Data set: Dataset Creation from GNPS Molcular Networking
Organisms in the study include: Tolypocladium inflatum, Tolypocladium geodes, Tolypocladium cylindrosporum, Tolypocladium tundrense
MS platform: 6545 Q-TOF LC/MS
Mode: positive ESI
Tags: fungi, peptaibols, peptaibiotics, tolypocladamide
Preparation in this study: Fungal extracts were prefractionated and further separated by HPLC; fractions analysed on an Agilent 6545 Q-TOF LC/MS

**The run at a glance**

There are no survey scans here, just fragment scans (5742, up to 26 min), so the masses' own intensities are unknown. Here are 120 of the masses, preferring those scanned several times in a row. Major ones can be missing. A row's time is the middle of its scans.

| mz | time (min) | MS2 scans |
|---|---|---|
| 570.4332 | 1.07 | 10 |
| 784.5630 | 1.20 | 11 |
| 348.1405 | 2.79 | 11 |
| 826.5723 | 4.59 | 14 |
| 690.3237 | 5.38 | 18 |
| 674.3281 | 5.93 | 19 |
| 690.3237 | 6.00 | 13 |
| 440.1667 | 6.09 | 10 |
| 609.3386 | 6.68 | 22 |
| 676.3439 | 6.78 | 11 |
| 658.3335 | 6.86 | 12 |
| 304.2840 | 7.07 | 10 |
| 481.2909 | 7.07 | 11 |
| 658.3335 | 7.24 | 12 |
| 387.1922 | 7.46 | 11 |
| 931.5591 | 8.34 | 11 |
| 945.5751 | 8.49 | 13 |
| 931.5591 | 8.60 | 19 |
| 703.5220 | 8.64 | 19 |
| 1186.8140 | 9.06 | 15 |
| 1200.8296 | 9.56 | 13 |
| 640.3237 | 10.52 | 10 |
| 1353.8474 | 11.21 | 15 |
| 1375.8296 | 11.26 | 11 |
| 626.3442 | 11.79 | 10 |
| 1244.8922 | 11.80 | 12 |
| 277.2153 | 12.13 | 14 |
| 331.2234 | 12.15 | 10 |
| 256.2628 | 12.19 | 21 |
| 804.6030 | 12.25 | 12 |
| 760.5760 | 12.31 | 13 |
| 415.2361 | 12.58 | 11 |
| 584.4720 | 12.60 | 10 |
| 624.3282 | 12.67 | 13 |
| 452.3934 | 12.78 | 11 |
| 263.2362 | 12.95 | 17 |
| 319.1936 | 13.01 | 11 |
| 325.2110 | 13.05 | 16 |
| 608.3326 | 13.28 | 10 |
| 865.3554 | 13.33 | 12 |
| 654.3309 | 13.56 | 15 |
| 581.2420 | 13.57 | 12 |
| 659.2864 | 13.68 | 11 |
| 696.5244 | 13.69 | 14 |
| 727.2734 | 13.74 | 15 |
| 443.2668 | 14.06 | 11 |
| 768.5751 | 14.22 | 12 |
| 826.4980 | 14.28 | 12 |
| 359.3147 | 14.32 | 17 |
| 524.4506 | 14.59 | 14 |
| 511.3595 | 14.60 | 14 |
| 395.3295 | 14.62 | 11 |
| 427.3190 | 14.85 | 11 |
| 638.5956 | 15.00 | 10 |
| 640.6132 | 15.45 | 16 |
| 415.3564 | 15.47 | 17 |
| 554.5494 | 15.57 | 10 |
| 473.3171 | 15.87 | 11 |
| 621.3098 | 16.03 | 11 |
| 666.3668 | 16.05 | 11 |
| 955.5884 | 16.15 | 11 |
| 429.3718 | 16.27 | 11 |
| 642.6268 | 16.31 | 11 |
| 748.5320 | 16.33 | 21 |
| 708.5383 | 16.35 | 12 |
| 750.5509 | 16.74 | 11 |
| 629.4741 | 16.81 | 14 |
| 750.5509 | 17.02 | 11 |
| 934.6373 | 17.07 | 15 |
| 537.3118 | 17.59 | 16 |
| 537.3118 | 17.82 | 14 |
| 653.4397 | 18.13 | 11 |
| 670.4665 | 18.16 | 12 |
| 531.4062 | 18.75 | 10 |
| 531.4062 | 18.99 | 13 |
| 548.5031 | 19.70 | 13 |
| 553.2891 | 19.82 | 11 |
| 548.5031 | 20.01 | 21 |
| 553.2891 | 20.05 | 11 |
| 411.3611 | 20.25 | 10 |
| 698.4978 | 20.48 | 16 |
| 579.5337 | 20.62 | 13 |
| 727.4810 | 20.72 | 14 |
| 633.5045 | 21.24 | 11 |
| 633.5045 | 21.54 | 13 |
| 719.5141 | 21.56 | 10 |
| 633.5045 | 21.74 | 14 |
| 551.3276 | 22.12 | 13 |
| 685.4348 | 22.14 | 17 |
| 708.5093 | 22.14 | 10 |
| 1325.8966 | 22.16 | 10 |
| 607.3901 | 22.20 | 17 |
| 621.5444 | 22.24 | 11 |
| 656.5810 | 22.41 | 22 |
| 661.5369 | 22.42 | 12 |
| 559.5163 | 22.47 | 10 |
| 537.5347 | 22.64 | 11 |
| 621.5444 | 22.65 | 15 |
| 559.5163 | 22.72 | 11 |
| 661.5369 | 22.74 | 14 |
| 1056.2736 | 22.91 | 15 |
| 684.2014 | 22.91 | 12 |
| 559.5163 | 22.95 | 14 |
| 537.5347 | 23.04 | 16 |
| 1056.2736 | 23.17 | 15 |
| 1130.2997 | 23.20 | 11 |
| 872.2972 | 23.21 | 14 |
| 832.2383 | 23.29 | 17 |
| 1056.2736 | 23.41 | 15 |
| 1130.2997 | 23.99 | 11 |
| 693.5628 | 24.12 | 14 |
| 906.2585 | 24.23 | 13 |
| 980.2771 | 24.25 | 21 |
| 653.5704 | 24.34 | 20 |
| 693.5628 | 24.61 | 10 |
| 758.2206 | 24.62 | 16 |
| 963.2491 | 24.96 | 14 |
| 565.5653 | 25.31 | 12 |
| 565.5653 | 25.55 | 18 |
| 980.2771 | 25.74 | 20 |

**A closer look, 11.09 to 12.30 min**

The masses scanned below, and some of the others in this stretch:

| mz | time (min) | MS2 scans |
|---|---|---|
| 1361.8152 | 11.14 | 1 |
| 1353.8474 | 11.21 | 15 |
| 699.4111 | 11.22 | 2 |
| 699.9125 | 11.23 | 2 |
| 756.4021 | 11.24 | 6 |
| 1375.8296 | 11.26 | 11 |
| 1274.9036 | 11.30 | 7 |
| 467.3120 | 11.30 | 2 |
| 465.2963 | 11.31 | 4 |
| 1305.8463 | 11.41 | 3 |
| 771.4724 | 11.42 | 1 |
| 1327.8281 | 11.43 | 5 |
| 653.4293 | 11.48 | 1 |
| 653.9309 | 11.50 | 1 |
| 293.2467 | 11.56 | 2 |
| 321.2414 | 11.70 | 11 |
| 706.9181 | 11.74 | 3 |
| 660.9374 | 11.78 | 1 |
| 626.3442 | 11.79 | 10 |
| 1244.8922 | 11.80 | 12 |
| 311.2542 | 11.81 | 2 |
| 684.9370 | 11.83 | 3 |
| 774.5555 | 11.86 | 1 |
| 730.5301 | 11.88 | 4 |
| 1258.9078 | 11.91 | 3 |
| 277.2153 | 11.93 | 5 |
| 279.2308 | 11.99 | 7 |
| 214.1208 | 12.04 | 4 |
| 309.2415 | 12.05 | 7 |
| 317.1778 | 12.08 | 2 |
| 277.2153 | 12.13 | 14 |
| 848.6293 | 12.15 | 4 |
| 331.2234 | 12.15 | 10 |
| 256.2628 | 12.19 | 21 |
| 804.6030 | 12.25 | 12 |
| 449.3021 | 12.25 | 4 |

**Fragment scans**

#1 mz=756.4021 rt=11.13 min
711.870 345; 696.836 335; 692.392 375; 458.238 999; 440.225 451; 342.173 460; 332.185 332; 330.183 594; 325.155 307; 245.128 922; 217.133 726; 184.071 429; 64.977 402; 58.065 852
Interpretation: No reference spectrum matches. Formula: undetermined. Fragments with one fitting formula: 58.065 C3H8N+.

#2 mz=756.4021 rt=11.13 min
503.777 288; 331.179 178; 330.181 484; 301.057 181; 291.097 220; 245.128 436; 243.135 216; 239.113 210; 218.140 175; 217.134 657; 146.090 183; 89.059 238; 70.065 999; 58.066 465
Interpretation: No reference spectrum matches. Formula: undetermined. Fragments with one fitting formula: 89.059 C4H9O2+, 70.065 C4H8N+, 58.066 C3H8N+.

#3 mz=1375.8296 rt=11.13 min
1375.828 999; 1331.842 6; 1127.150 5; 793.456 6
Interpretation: Tentative composition C67H112N14NaO15+. This ion alone may not settle the call.

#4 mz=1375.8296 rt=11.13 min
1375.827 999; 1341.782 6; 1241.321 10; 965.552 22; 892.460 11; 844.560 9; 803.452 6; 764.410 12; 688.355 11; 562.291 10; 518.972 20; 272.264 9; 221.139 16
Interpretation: Tentative composition C67H112N14NaO15+. This ion alone may not settle the call. Estimated probability 0.72.

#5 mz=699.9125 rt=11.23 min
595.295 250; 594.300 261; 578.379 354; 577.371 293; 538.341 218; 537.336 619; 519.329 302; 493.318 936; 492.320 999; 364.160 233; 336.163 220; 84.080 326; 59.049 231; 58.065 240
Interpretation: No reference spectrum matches. Formula: undetermined. Fragments with one fitting formula: 84.080 C5H10N+, 59.049 C3H7O+, 58.065 C3H8N+.

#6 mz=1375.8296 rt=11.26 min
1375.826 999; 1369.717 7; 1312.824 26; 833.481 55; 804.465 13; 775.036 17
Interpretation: Tentative composition C67H112N14NaO15+. This ion alone may not settle the call.

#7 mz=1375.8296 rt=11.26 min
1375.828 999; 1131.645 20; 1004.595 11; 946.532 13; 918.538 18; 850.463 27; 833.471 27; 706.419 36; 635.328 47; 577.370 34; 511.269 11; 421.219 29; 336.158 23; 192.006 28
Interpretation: Tentative composition C67H112N14NaO15+. This ion alone may not settle the call.

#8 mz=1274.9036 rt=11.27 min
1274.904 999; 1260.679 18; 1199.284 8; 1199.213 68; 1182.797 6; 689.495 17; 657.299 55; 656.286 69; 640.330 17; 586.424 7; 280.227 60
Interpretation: Tentative composition C66H120N11O13+.

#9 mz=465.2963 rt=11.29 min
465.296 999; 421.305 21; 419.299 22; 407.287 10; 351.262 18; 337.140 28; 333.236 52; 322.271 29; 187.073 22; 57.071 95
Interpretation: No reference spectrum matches. Formula: undetermined. Neutral losses: CO2 to 421.305. Fragments with one fitting formula: 57.071 C4H9+.

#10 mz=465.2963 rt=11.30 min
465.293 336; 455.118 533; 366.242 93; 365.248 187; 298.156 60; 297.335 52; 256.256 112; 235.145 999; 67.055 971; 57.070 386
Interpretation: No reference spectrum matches. Formula: undetermined. Fragments with one fitting formula: 67.055 C5H7+, 57.070 C4H9+.

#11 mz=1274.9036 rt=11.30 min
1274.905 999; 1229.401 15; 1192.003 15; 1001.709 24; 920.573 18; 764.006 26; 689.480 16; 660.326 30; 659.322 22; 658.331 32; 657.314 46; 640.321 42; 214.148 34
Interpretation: Tentative composition C66H120N11O13+. A better scan would help confirm this.

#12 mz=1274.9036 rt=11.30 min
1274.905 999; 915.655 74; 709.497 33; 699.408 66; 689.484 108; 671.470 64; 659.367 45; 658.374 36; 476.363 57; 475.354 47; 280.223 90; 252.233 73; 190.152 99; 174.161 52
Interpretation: Tentative composition C66H120N11O13+. Estimated probability 0.55. Class: Peptidomimetics.
Peak formulas, by exact mass:
  m/z 1274.905 C66H120N11O13+ (precursor)
  m/z 252.233 C16H30NO+
Candidates for C66H119N11O13 [M+H]+, with the chance of each:
  CC=CCC(C)C(O)C1C(=O)NC(CC)C(=O)N(C)C(C)C(=O)N(C)C(C(C)CCC(C)(C)O)C(=O)NC(C(C)C)C(=O)N(C)C(CC(C)C)C(=O)NC(C)C(=O)NC(C)C(=O)N(C)C(CC(C)C)C(=O)N(C)C(CC(C)C)C(=O)N(C)C(C(C)C)C(=O)N1C, p=0.13
  CC=CCC(C)C(O)C1C(=O)NC(C(C)O)C(=O)N(C)C(CC(C)C)C(=O)N(C)C(CC(C)C)C(=O)NC(CC(C)C)C(=O)N(C)C(CC(C)C)C(=O)NC(C)C(=O)NC(C)C(=O)N(C)C(CC(C)C)C(=O)NC(CC(C)C)C(=O)N(C)C(C(C)C)C(=O)N1C, p=0.06
  CC=CCC(C)C(O)C1C(=O)NC(CC)C(=O)N(C)C(C(C)C)C(=O)N(C)C(C(C)COC)C(=O)NC(C(C)C)C(=O)N(C)C(CCC(C)C)C(=O)NC(C)C(=O)NC(C)C(=O)N(C)C(CC(C)C)C(=O)N(C)C(CC(C)C)C(=O)N(C)C(C(C)C)C(=O)N1C, p=0.05
  CC=CCC(C)C(O)C1C(=O)NC(CC)C(=O)N(C)C(OC(C)(C)C)C(=O)N(C)C(CC(C)C)C(=O)NC(C(C)C)C(=O)N(C)C(CC(C)C)C(=O)NC(C)C(=O)NC(C)C(=O)N(C)C(CC(C)C)C(=O)N(C)C(CC(C)C)C(=O)N(C)C(C(C)C)C(=O)N1C, p=0.04
  none of these, p=0.72

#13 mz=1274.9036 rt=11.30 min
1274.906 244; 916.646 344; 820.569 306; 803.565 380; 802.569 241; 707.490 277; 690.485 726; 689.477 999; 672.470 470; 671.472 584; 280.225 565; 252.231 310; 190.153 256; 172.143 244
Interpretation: Tentative composition C66H120N11O13+. Estimated probability 0.80.
Peak formulas, by exact mass:
  m/z 1274.906 C66H120N11O13+ (precursor)
  m/z 252.231 C16H30NO+

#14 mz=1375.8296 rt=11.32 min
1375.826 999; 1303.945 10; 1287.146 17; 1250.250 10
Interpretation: Tentative composition C67H112N14NaO15+. This ion alone may not settle the call.

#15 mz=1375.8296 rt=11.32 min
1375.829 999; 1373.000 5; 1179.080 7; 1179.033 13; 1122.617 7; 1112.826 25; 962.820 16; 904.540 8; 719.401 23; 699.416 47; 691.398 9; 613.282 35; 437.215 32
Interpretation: Tentative composition C67H112N14NaO15+. This ion alone may not settle the call.

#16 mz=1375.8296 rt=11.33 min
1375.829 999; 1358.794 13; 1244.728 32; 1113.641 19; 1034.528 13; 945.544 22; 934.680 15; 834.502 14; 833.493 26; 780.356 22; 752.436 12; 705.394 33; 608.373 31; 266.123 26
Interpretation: Tentative composition C67H112N14NaO15+. This ion alone may not settle the call.

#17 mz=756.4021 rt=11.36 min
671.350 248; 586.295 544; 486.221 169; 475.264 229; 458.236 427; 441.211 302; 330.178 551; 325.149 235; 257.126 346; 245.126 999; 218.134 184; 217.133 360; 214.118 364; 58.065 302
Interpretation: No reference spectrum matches. Formula: undetermined. Fragments with one fitting formula: 58.065 C3H8N+.

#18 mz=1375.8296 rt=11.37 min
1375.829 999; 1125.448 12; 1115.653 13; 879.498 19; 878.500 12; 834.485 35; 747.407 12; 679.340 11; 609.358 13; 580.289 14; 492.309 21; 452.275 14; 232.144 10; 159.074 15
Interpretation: Tentative composition C67H112N14NaO15+. This ion alone may not settle the call. Estimated probability 0.76.
Peak formulas, by exact mass:
  m/z 1375.829 C67H112N14NaO15+ (precursor)
  m/z 232.144 C13H18N3O+

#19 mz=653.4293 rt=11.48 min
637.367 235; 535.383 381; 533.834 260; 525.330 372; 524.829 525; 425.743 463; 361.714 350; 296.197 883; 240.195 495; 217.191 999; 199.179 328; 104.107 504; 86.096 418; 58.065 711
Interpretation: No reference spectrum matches. Formula: undetermined. Fragments with one fitting formula: 104.107 C5H14NO+, 86.096 C5H12N+, 58.065 C3H8N+.

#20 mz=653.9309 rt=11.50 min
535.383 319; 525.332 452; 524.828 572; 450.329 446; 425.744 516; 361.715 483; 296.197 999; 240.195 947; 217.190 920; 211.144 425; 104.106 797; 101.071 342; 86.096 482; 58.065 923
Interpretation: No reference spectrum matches. Formula: undetermined. Fragments with one fitting formula: 104.106 C5H14NO+, 101.071 C4H9N2O+, 86.096 C5H12N+, 58.065 C3H8N+.

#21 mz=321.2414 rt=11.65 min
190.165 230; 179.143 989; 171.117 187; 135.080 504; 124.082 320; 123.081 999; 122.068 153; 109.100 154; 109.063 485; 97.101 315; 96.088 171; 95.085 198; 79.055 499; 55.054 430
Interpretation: Ion formula C20H33O3+; adduct and structure open. Estimated probability 1.00.
Peak formulas, by exact mass:
  m/z 179.143 C12H19O+
  m/z 171.117 C13H15+
  m/z 135.080 C9H11O+
  m/z 123.081 C8H11O+
  m/z 109.100 C8H13+
  m/z 97.101 C7H13+
  m/z 95.085 C7H11+
  m/z 79.055 C6H7+
  m/z 55.054 C4H7+
Candidates for C20H32O3 [M+H]+, with the chance of each:
  12,15-Epoxy-13,14-dimethyloctadeca-12,14,16-trienoic acid, CC=Cc1oc(CCCCCCCCCCC(=O)O)c(C)c1C, p=0.06
  CCCCCc1oc(C=CCCCCCCC(=O)O)c(C)c1C (in silico), p=0.04
  CCCCCCCC=C1C(=O)C=CC1CCCCCCC(=O)O, p=0.04
  none of these, p=0.86

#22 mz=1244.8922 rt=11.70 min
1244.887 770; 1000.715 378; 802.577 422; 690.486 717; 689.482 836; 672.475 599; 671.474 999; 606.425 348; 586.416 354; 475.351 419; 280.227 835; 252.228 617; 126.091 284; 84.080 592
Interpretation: Tentative composition C65H118N11O12+.

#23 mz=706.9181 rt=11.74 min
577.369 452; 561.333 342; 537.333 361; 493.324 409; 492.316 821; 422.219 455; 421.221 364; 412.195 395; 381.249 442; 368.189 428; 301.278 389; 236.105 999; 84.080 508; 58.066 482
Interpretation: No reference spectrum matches. Formula: undetermined. Fragments with one fitting formula: 84.080 C5H10N+, 58.066 C3H8N+.

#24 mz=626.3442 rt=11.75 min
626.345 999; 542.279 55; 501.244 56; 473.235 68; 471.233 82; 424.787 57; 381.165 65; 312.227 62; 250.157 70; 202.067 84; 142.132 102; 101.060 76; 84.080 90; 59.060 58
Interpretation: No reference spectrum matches. Formula: undetermined. Fragments with one fitting formula: 101.060 C5H9O2+, 84.080 C5H10N+, 59.060 C2H7N2+.

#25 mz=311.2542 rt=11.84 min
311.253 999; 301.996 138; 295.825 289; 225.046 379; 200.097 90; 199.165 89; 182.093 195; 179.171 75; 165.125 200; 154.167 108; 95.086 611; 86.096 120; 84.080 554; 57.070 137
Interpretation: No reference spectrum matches. Formula: undetermined. Fragments with one fitting formula: 95.086 C7H11+, 86.096 C5H12N+, 84.080 C5H10N+, 57.070 C4H9+.

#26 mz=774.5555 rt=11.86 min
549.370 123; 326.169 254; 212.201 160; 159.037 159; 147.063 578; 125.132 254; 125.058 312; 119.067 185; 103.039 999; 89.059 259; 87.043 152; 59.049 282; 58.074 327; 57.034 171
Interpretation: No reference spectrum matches. Formula: undetermined. Fragments with one fitting formula: 125.132 C9H17+, 103.039 C4H7O3+, 89.059 C4H9O2+, 87.043 C4H7O2+, 59.049 C3H7O+, 57.034 C3H5O+.

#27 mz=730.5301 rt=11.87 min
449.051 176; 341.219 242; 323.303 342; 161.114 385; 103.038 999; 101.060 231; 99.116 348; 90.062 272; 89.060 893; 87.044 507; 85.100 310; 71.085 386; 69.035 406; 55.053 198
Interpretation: Tentative composition C36H76NO13+. Estimated probability 0.78.
Peak formulas, by exact mass:
  m/z 341.219 C18H31NO5+•
  m/z 103.038 C4H7O3+
  m/z 101.060 C5H9O2+
  m/z 99.116 C7H15+
  m/z 89.060 C4H9O2+
  m/z 87.044 C4H7O2+
  m/z 85.100 C6H13+
  m/z 71.085 C5H11+
  m/z 55.053 C4H7+

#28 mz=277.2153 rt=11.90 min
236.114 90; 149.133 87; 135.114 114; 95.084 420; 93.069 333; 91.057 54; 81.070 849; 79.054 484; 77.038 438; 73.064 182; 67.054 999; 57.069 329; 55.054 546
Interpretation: Ion formula C18H29O2+; adduct and structure open. Estimated probability 1.00.
Peak formulas, by exact mass:
  m/z 149.133 C11H17+
  m/z 95.084 C7H11+
  m/z 81.070 C6H9+
  m/z 79.054 C6H7+
  m/z 77.038 C6H5+
  m/z 73.064 C4H9O+
  m/z 67.054 C5H7+
  m/z 57.069 C4H9+
  m/z 55.054 C4H7+

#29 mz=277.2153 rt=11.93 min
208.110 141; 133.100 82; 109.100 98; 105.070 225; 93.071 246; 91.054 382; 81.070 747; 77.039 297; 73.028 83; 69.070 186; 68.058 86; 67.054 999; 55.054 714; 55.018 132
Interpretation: Ion formula C18H29O2+; adduct and structure open. Estimated probability 1.00.
Peak formulas, by exact mass:
  m/z 105.070 C8H9+
  m/z 93.071 C7H9+
  m/z 91.054 C7H7+
  m/z 81.070 C6H9+
  m/z 77.039 C6H5+
  m/z 73.028 C3H5O2+
  m/z 69.070 C5H9+
  m/z 67.054 C5H7+
  m/z 55.054 C4H7+
  m/z 55.018 C3H3O+

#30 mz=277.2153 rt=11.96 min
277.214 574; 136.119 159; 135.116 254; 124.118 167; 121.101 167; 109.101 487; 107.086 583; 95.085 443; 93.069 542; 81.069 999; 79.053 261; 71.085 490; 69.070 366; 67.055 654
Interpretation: Ion formula C18H29O2+; adduct and structure open. Estimated probability 1.00.
Peak formulas, by exact mass:
  m/z 277.214 C18H29O2+ (precursor)
  m/z 135.116 C10H15+
  m/z 121.101 C9H13+
  m/z 109.101 C8H13+
  m/z 107.086 C8H11+
  m/z 95.085 C7H11+
  m/z 93.069 C7H9+
  m/z 81.069 C6H9+
  m/z 79.053 C6H7+
  m/z 71.085 C5H11+
  m/z 69.070 C5H9+
  m/z 67.055 C5H7+

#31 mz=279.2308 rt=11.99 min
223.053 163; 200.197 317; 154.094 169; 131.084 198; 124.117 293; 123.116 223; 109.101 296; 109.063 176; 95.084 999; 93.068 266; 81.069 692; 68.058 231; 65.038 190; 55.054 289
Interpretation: Ion formula C18H31O2+; adduct and structure open. Estimated probability 0.98.
Peak formulas, by exact mass:
  m/z 131.084 C10H11+
  m/z 123.116 C9H15+
  m/z 109.101 C8H13+
  m/z 95.084 C7H11+
  m/z 81.069 C6H9+
  m/z 65.038 C5H5+
  m/z 55.054 C4H7+

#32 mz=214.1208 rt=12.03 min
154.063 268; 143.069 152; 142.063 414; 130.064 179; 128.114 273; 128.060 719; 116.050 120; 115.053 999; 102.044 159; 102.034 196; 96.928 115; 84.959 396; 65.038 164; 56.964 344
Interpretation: Tentative composition C14H16NO+. A better scan would help confirm this. Some main peaks are unassigned, so the spectrum may be mixed.

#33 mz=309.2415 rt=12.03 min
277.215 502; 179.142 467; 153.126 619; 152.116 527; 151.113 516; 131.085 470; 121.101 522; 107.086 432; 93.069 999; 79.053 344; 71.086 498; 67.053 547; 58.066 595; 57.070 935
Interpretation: Ion formula C19H33O3+; adduct and structure open. Estimated probability 0.93.
Peak formulas, by exact mass:
  m/z 277.215 C18H29O2+ (loss of CH4O)
  m/z 179.142 C12H19O+
  m/z 131.085 C10H11+
  m/z 121.101 C9H13+
  m/z 107.086 C8H11+
  m/z 93.069 C7H9+
  m/z 79.053 C6H7+
  m/z 71.086 C5H11+
  m/z 67.053 C5H7+
  m/z 57.070 C4H9+

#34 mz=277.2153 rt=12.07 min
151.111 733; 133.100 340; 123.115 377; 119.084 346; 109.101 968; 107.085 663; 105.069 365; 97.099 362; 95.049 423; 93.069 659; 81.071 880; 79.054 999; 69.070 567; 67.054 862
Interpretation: Ion formula C18H29O2+; adduct and structure open. Estimated probability 1.00.
Peak formulas, by exact mass:
  m/z 151.111 C10H15O+
  m/z 133.100 C10H13+
  m/z 109.101 C8H13+
  m/z 107.085 C8H11+
  m/z 105.069 C8H9+
  m/z 95.049 C6H7O+
  m/z 93.069 C7H9+
  m/z 81.071 C6H9+
  m/z 79.054 C6H7+
  m/z 69.070 C5H9+
  m/z 67.054 C5H7+

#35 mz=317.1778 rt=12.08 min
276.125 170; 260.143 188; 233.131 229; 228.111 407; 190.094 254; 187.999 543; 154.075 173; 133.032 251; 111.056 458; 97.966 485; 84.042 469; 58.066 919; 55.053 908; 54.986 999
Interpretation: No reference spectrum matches. Formula: undetermined. Fragments with one fitting formula: 111.056 C5H7N2O+, 58.066 C3H8N+, 55.053 C4H7+.

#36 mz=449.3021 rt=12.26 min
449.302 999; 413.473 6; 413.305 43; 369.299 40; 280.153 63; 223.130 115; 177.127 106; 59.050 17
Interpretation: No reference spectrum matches. Ranked ion formulas (unconfirmed): C25H41N2O5+ 0.12.

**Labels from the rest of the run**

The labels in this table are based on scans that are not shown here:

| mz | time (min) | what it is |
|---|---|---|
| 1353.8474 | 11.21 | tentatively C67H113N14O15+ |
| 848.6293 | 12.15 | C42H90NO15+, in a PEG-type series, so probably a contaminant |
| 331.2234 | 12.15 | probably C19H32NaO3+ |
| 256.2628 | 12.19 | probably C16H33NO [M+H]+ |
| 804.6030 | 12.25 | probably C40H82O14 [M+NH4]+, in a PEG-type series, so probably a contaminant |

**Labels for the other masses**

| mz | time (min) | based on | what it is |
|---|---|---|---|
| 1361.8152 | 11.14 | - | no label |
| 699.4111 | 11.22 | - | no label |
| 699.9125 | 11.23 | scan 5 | no label |
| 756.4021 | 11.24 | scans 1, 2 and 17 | no label |
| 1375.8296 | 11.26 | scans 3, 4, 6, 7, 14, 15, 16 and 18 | tentatively C67H112N14NaO15+ |
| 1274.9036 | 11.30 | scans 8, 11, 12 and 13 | tentatively C66H120N11O13+ |
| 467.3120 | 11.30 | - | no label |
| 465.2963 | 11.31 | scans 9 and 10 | no label |
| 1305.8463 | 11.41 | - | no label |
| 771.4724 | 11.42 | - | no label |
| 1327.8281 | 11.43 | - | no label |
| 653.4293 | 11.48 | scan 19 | no label |
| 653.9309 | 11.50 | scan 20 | no label |
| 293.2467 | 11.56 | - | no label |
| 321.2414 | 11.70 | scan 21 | C20H33O3+ |
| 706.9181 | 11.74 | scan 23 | no label |
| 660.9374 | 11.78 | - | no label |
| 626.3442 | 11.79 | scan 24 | no label |
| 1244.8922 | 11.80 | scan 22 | tentatively C65H118N11O12+ |
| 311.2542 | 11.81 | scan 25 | no label |
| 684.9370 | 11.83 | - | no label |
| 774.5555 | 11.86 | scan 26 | no label |
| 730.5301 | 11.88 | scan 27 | tentatively C36H76NO13+ |
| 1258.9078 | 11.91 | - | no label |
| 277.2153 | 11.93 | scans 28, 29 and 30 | C18H29O2+ |
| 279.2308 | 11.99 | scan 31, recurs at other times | C18H31O2+ (perhaps background, or a peak's tail) |
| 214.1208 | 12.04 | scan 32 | tentatively C14H16NO+ (the spectrum may be mixed) |
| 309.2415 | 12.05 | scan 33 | C19H33O3+ |
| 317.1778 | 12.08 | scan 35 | no label |
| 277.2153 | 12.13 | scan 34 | C18H29O2+ |
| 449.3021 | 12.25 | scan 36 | no label |